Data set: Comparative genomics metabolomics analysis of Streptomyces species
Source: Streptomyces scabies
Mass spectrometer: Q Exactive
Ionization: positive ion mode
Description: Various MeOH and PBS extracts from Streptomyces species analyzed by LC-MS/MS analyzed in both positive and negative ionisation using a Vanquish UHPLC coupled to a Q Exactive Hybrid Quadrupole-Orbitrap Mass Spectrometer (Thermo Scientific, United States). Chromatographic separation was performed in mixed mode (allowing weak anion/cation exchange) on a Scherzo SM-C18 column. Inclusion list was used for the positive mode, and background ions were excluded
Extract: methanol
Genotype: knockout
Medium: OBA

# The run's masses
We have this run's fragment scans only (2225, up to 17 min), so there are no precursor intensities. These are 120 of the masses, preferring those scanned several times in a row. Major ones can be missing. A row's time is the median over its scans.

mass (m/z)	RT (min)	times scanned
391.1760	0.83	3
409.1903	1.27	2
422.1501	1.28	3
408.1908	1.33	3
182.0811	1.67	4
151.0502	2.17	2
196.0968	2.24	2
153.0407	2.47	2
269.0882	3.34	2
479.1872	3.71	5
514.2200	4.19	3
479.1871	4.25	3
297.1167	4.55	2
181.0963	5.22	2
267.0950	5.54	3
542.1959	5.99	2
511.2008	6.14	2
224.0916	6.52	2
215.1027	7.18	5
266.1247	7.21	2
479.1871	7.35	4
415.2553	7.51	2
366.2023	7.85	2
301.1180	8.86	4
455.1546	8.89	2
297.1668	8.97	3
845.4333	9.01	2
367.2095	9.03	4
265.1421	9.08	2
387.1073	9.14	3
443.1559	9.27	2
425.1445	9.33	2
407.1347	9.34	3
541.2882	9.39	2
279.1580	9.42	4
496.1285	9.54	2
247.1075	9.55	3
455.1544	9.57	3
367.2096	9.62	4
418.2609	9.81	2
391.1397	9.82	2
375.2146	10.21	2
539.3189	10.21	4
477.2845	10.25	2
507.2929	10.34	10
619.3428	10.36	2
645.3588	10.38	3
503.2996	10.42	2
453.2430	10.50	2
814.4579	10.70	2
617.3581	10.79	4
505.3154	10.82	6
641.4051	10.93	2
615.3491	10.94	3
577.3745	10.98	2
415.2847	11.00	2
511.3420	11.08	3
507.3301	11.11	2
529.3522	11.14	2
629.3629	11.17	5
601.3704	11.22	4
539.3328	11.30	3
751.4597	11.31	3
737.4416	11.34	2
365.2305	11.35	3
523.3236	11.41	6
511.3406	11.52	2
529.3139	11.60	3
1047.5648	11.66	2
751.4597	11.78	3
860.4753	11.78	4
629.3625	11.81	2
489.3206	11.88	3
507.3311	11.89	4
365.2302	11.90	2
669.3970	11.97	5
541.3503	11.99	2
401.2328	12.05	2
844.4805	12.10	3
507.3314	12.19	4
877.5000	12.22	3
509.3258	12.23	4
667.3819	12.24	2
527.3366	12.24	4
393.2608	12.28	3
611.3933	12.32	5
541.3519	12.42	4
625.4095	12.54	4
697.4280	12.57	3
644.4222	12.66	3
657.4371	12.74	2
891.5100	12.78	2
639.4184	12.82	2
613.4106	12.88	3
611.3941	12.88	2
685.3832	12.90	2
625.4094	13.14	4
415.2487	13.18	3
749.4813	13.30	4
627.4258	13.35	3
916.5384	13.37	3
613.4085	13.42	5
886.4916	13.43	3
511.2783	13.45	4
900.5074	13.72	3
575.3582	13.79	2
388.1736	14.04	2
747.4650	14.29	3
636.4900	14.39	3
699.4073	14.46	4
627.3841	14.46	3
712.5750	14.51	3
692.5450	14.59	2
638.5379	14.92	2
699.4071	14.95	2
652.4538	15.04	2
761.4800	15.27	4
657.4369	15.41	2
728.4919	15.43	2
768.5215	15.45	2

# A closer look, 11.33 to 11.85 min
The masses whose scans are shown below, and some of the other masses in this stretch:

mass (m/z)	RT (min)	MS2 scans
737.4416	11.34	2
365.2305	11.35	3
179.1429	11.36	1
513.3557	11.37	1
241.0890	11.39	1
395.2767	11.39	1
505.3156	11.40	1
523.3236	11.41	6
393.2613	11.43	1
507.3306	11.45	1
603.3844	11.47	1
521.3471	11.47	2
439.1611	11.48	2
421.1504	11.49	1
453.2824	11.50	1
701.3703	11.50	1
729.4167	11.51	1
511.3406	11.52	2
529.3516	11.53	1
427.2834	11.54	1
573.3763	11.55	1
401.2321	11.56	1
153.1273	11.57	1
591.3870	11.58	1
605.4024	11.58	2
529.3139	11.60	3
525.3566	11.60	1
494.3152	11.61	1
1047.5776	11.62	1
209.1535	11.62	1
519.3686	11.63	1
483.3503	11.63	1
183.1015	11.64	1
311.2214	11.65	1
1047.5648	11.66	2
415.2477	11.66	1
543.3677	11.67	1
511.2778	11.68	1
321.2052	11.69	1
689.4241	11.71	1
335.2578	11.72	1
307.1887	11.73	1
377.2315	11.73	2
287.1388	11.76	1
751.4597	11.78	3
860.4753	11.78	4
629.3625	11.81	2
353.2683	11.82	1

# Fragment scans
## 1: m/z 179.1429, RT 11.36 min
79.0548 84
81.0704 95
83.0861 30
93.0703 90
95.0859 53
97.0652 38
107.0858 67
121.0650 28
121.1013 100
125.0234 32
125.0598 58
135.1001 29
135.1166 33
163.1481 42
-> Ion formula C12H19O+; adduct and structure open.

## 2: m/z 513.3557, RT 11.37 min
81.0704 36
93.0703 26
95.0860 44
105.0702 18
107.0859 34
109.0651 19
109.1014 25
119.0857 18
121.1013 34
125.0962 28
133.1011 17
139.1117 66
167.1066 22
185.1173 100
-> Fragment formulas: 185.1173 C10H17O3+, 139.1117 C9H15O+. Ion formula C32H49O5+; adduct and structure open. Class: Prenol lipids.

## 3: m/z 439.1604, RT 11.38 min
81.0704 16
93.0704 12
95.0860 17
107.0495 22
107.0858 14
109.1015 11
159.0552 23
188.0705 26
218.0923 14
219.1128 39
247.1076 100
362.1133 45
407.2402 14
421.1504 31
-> Peaks explained: 362.1133 C20H16N3O4+, 247.1076 C13H15N2O3+. [M+H]+ of C22H22N4O6; a weak lead is O-thaxtomin A, CN1C(=O)C(O)(Cc2ccccc2O)N(C)C(=O)C1Cc1c[nH]c2cccc([N+](=O)[O-])c12 or something close to it. Class: Carboxylic acids and derivatives.

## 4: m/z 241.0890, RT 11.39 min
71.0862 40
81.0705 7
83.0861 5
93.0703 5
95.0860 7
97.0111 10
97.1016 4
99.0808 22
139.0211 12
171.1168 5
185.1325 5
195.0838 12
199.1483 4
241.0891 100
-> Ion C12H17O3S+, likely [M+H]+ of C12H16O3S; structure open. Class: Organooxygen compounds.
Candidates for C12H16O3S [M+H]+, with the chance of each: CCCCCC(=O)c1ccc(CC(=O)O)s1 (in silico): 18%; none of these: 82%

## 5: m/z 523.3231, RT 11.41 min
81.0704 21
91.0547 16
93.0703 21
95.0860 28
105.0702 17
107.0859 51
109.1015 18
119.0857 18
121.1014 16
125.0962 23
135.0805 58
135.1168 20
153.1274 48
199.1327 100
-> Tentative formulas, best first: C24H47N2O10+ 0.15. By mass alone: 153.1274 C10H17O+, 135.0805 C9H11O+, 125.0962 C8H13O+, 107.0859 C8H11+, 95.0860 C7H11+.

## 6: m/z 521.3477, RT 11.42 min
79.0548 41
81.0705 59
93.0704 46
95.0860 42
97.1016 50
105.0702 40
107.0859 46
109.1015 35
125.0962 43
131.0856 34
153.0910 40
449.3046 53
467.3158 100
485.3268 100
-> Assigned product ions: 485.3268 C30H45O5+, 467.3158 C30H43O4+, 81.0705 C6H9+. Ion formula C30H49O7+; adduct and structure open.

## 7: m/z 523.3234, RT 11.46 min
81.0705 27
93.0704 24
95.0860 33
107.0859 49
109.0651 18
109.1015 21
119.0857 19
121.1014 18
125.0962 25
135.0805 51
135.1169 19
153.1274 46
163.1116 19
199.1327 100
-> Tentative formulas, best first: C33H47O3S+ 0.19; C25H51N2O5S2+ 0.15. By mass alone: 153.1274 C10H17O+, 135.0805 C9H11O+, 107.0859 C8H11+, 95.0860 C7H11+, 81.0705 C6H9+.

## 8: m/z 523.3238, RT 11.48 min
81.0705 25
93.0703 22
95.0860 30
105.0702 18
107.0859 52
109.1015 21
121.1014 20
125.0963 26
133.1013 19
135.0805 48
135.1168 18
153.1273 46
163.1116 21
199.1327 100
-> Tentative formulas, best first: C27H48NaO8+ 0.29. By mass alone: 153.1273 C10H17O+, 135.0805 C9H11O+, 125.0963 C8H13O+, 107.0859 C8H11+, 95.0860 C7H11+.

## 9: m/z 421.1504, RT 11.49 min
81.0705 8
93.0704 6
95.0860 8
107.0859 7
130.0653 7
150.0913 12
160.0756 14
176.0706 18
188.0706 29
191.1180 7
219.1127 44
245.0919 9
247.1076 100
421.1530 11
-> Peaks explained: 247.1076 C13H15N2O3+, 219.1127 C12H15N2O2+, 188.0706 C11H10NO2+. Ion C22H21N4O5+, likely [M+H]+ of C22H20N4O5; structure open. Class: Carboxylic acids and derivatives.
Candidates, with the chance of each: CN1C(=O)C(Cc2c[nH]c3cccc([N+](=O)[O-])c23)N(C)C(=O)C1=Cc1cccc(O)c1 as [M+H]+ (in silico): 19%; Thaxtomin A, CN1C(=O)C(O)(Cc2cccc(O)c2)N(C)C(=O)C1Cc1c[nH]c2cccc([N+](=O)[O-])c12 as [M+H-H2O]+: 6%; none of these: 75%

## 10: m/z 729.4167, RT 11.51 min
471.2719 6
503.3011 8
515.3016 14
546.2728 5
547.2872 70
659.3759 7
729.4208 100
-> Fragments: 659.3759 C35H56NaO10+, 547.2872 C28H44NaO9+, 515.3016 C30H43O7+, 503.3011 C29H43O7+. Ion C39H62NaO11+, likely [M+Na]+ of C39H62O11; structure open.

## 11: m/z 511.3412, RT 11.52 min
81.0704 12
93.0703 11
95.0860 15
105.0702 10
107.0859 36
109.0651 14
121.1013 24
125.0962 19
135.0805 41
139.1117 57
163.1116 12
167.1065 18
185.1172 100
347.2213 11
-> Ion formula C32H47O5+; adduct and structure open.

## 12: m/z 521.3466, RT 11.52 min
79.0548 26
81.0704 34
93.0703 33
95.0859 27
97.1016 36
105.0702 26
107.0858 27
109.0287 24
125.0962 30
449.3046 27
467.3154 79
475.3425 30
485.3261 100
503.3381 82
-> Fragments: 503.3381 C30H47O6+, 485.3261 C30H45O5+, 467.3154 C30H43O4+, 97.1016 C7H13+. Ion formula C30H49O7+; adduct and structure open.

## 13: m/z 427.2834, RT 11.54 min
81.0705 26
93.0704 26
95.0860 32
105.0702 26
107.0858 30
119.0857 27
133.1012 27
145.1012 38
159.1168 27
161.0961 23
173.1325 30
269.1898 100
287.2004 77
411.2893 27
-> Ion formula probably C27H39O4+. Possibly formed in the source.

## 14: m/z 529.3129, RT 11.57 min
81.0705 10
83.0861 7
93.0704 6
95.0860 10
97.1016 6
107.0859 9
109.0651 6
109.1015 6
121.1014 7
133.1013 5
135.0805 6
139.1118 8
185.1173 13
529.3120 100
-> By mass alone: 139.1118 C9H15O+, 121.1014 C9H13+, 107.0859 C8H11+, 95.0860 C7H11+, 83.0861 C6H11+.

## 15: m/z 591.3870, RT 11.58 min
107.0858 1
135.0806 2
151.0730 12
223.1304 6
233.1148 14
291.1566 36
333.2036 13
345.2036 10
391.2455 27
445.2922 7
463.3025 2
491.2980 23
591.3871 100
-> Peaks explained: 391.2455 C21H36NaO5+, 291.1566 C15H24NaO4+. Ion C32H56NaO8+, likely [M+Na]+ of C32H56O8; structure open.

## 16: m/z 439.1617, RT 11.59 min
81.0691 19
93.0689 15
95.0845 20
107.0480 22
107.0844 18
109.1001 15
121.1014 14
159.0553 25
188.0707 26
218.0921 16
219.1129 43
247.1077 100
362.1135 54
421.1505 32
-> Peaks explained: 421.1505 C22H21N4O5+, 362.1135 C20H16N3O4+, 247.1077 C13H15N2O3+, 219.1129 C12H15N2O2+. Ion C22H23N4O6+, likely [M+H]+ of C22H22N4O6; structure open. Class: Carboxylic acids and derivatives.

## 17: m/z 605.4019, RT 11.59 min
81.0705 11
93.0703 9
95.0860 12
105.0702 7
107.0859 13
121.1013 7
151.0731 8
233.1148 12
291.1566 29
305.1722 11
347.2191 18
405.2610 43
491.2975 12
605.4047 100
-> Tentative formulas, best first: C33H58NaO8+ 0.32. By mass alone: 121.1013 C9H13+, 107.0859 C8H11+, 105.0702 C8H9+, 95.0860 C7H11+, 93.0703 C7H9+.

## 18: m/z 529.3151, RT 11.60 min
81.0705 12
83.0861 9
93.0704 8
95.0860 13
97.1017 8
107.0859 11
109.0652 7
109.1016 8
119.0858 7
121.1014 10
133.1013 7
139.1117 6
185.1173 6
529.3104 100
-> By mass alone: 121.1014 C9H13+, 107.0859 C8H11+, 97.1017 C7H13+, 95.0860 C7H11+, 83.0861 C6H11+.

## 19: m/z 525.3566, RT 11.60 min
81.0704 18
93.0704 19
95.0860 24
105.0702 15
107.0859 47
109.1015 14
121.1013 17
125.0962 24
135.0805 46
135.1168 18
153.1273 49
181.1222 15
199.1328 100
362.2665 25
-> Peaks explained: 199.1328 C11H19O3+, 153.1273 C10H17O+. Ion formula C33H49O5+; adduct and structure open.

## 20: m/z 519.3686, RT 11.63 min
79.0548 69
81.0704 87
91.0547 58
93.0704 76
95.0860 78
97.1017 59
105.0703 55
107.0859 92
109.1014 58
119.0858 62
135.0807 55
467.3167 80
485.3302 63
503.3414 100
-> By mass alone: 107.0859 C8H11+, 95.0860 C7H11+, 93.0704 C7H9+, 81.0704 C6H9+, 79.0548 C6H7+.

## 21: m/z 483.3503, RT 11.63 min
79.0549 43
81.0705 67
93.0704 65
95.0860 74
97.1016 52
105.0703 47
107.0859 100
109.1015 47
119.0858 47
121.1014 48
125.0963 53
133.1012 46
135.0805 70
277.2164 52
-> Tentative formulas, best first: C28H51O4S+ 0.40. By mass alone: 135.0805 C9H11O+, 107.0859 C8H11+, 95.0860 C7H11+, 93.0704 C7H9+, 81.0705 C6H9+.

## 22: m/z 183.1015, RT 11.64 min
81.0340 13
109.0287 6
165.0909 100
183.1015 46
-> Assigned ions: 165.0909 C10H13O2+, 109.0287 C6H5O2+, 81.0340 C5H5O+. Ion C10H15O3+, likely [M+H]+ of C10H14O3; structure open.

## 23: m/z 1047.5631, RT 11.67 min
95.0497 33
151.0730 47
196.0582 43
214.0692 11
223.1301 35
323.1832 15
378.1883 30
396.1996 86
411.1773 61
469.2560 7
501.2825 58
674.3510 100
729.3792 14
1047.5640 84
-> By mass alone: 95.0497 C6H7O+.

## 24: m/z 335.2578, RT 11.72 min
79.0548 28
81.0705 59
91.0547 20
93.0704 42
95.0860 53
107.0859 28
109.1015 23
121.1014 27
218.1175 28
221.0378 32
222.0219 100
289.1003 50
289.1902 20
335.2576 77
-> Fragment formulas: 95.0860 C7H11+, 81.0705 C6H9+. Ion formula C21H35O3+; adduct and structure open.
Candidates for C21H34O3 [M+H]+, with the chance of each: CC12CC(CO)C(=O)CC1CCC1C2CCC2(C)C1CCC2(C)O: 9%; 11-Keto-pregnanediol, CC(O)C1CCC2C3CCC4CC(O)CCC4(C)C3C(=O)CC12C: 6%; none of these: 85%

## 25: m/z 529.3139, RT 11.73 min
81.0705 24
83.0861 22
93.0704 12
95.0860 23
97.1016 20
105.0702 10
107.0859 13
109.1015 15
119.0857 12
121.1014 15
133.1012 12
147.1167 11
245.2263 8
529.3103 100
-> Tentative formulas, best first: C24H50O10P+ 0.19; C29H46NaO7+ 0.09. By mass alone: 121.1014 C9H13+, 97.1016 C7H13+, 95.0860 C7H11+, 83.0861 C6H11+, 81.0705 C6H9+.

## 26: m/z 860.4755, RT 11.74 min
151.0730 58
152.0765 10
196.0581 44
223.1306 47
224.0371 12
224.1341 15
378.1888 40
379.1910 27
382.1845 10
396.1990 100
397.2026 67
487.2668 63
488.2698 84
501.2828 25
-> Peaks explained: 488.2698 C20H42NO12+, 487.2668 C26H40NaO7+, 397.2026 C24H29O5+, 396.1990 C18H31NNaO7+, 223.1306 C11H20NaO3+, 151.0730 C7H12NaO2+. Ion C44H71NNaO14+, likely [M+Na]+ of C44H71NO14; structure open. Class: Macrolides and analogues.
Candidates for C44H71NO14 [M+Na]+, with the chance of each: Concanamycin E, CC=CC1OC(O)(C(C)C(O)C(C)C2OC(=O)C(OC)=CC(C)=CC(C)C(O)CC(O)C(C)CC(C)=CC=CC2OC)CC(OC2CC(O)C(OC(N)=O)C(C)O2)C1C: 27%; CC=CC1OC(O)(C(C)C(O)C(C)C2OC(=O)C(OC)=CC(C)=CC(C)C(O)C(C)C(O)C(C)CC(C)=CC=CC2O)CC(OC2CC(O)C(OC(N)=O)C(C)O2)C1C: 10%; CC=CC1OC(O)(C(C)C(O)C(C)C2OC(=O)C(O)=CC(C)=CC(C)C(O)C(C)C(O)C(C)CC(C)=CC=CC2OC)CC(OC2CC(O)C(OC(N)=O)C(C)O2)C1C: 3%; none of these: 60%

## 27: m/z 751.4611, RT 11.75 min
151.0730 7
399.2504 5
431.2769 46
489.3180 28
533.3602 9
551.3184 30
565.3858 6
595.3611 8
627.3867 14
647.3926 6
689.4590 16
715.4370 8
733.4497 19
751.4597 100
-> Fragments: 733.4497 C39H66NaO11+, 551.3184 C28H48NaO9+, 489.3180 C27H46NaO6+, 431.2769 C24H40NaO5+. Ion formula probably C39H68NaO12+.
Candidates for C39H68O12 [M+Na]+, with the chance of each: CCC1(C2OC(C3OC(CO)(OCCOC)C(C)CC3C)CC2C)CCC(C2(C)CCC3(CC(O)C(C)C(C(C)C(OC)C(C)C(=O)O)O3)O2)O1: 10%; none of these: 90%

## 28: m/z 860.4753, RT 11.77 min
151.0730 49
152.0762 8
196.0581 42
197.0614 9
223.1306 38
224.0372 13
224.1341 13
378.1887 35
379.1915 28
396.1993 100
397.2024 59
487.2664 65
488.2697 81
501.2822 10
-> Assigned product ions: 488.2697 C20H42NO12+, 487.2664 C26H40NaO7+, 397.2024 C24H29O5+, 396.1993 C18H31NNaO7+, 196.0581 C7H11NNaO4+, 151.0730 C7H12NaO2+. Ion C44H71NNaO14+, likely [M+Na]+ of C44H71NO14; structure open. Class: Macrolides and analogues.
Candidates for C44H71NO14 [M+Na]+, with the chance of each: Concanamycin E, CC=CC1OC(O)(C(C)C(O)C(C)C2OC(=O)C(OC)=CC(C)=CC(C)C(O)CC(O)C(C)CC(C)=CC=CC2OC)CC(OC2CC(O)C(OC(N)=O)C(C)O2)C1C: 27%; CC=CC1OC(O)(C(C)C(O)C(C)C2OC(=O)C(OC)=CC(C)=CC(C)C(O)C(C)C(O)C(C)CC(C)=CC=CC2O)CC(OC2CC(O)C(OC(N)=O)C(C)O2)C1C: 10%; CC=CC1OC(O)(C(C)C(O)C(C)C2OC(=O)C(O)=CC(C)=CC(C)C(O)C(C)C(O)C(C)CC(C)=CC=CC2OC)CC(OC2CC(O)C(OC(N)=O)C(C)O2)C1C: 3%; none of these: 60%

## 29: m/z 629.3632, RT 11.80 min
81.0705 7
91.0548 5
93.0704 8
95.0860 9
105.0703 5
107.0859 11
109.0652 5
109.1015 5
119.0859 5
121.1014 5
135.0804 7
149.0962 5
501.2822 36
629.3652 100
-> Tentative formulas, best first: C31H53N2O11+ 0.11. By mass alone: 135.0804 C9H11O+, 107.0859 C8H11+, 95.0860 C7H11+, 93.0704 C7H9+, 81.0705 C6H9+.

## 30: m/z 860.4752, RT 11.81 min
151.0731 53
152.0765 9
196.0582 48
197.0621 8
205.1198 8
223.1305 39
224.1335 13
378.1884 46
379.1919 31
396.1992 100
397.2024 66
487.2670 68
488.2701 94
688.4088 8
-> Ion C44H71NNaO14+, likely [M+Na]+ of C44H71NO14; structure open. Class: Macrolides and analogues.
Candidates for C44H71NO14 [M+Na]+, with the chance of each: Concanamycin E, CC=CC1OC(O)(C(C)C(O)C(C)C2OC(=O)C(OC)=CC(C)=CC(C)C(O)CC(O)C(C)CC(C)=CC=CC2OC)CC(OC2CC(O)C(OC(N)=O)C(C)O2)C1C: 27%; CC=CC1OC(O)(C(C)C(O)C(C)C2OC(=O)C(OC)=CC(C)=CC(C)C(O)C(C)C(O)C(C)CC(C)=CC=CC2O)CC(OC2CC(O)C(OC(N)=O)C(C)O2)C1C: 10%; CC=CC1OC(O)(C(C)C(O)C(C)C2OC(=O)C(O)=CC(C)=CC(C)C(O)C(C)C(O)C(C)CC(C)=CC=CC2OC)CC(OC2CC(O)C(OC(N)=O)C(C)O2)C1C: 3%; none of these: 60%

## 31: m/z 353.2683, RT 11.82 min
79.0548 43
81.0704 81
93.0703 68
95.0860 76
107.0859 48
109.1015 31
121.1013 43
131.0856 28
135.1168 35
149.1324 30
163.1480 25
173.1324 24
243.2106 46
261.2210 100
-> Fragment formulas: 261.2210 C18H29O+, 95.0860 C7H11+, 81.0704 C6H9+. Lipid MG 18:3 (C21H36O4, [M+H]+); chains and positions are not fixed.

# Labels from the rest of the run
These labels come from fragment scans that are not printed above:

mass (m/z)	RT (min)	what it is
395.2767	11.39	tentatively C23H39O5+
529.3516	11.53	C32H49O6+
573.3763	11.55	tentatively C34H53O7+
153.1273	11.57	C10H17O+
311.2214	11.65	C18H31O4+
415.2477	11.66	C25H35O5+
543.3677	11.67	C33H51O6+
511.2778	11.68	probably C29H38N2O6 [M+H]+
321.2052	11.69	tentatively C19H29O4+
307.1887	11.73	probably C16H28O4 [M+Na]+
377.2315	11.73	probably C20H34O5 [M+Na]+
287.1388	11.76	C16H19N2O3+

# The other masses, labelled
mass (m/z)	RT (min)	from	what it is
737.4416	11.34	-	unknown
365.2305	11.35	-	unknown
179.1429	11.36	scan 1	C12H19O+
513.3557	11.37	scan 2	C32H49O5+
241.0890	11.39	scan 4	probably C12H16O3S [M+H]+
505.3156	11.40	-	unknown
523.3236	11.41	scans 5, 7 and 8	unknown
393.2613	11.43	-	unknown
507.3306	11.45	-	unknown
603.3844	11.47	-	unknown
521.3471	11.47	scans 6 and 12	C30H49O7+
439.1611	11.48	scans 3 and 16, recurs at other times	tentatively O-thaxtomin A or an isomer, C22H22N4O6 [M+H]+ (perhaps background, or a peak's tail)
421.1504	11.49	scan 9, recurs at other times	probably C22H20N4O5 [M+H]+ (perhaps background, or a peak's tail)
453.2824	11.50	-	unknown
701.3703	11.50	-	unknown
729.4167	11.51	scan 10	probably C39H62O11 [M+Na]+
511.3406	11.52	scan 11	C32H47O5+
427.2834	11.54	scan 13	tentatively C27H39O4+
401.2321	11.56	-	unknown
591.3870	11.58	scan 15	probably C32H56O8 [M+Na]+
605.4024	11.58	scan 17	unknown
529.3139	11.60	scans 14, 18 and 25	unknown
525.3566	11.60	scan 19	C33H49O5+
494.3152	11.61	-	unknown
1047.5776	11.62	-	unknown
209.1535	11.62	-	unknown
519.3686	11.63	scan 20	unknown
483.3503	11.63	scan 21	unknown
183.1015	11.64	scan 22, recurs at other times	probably C10H14O3 [M+H]+ (perhaps background, or a peak's tail)
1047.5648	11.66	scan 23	unknown
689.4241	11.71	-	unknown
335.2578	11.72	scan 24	C21H35O3+
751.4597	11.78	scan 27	tentatively C39H68NaO12+
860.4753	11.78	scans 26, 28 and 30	probably C44H71NO14 [M+Na]+
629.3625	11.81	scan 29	unknown
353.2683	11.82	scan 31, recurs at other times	MG 18:3, C21H36O4 [M+H]+ (perhaps background, or a peak's tail)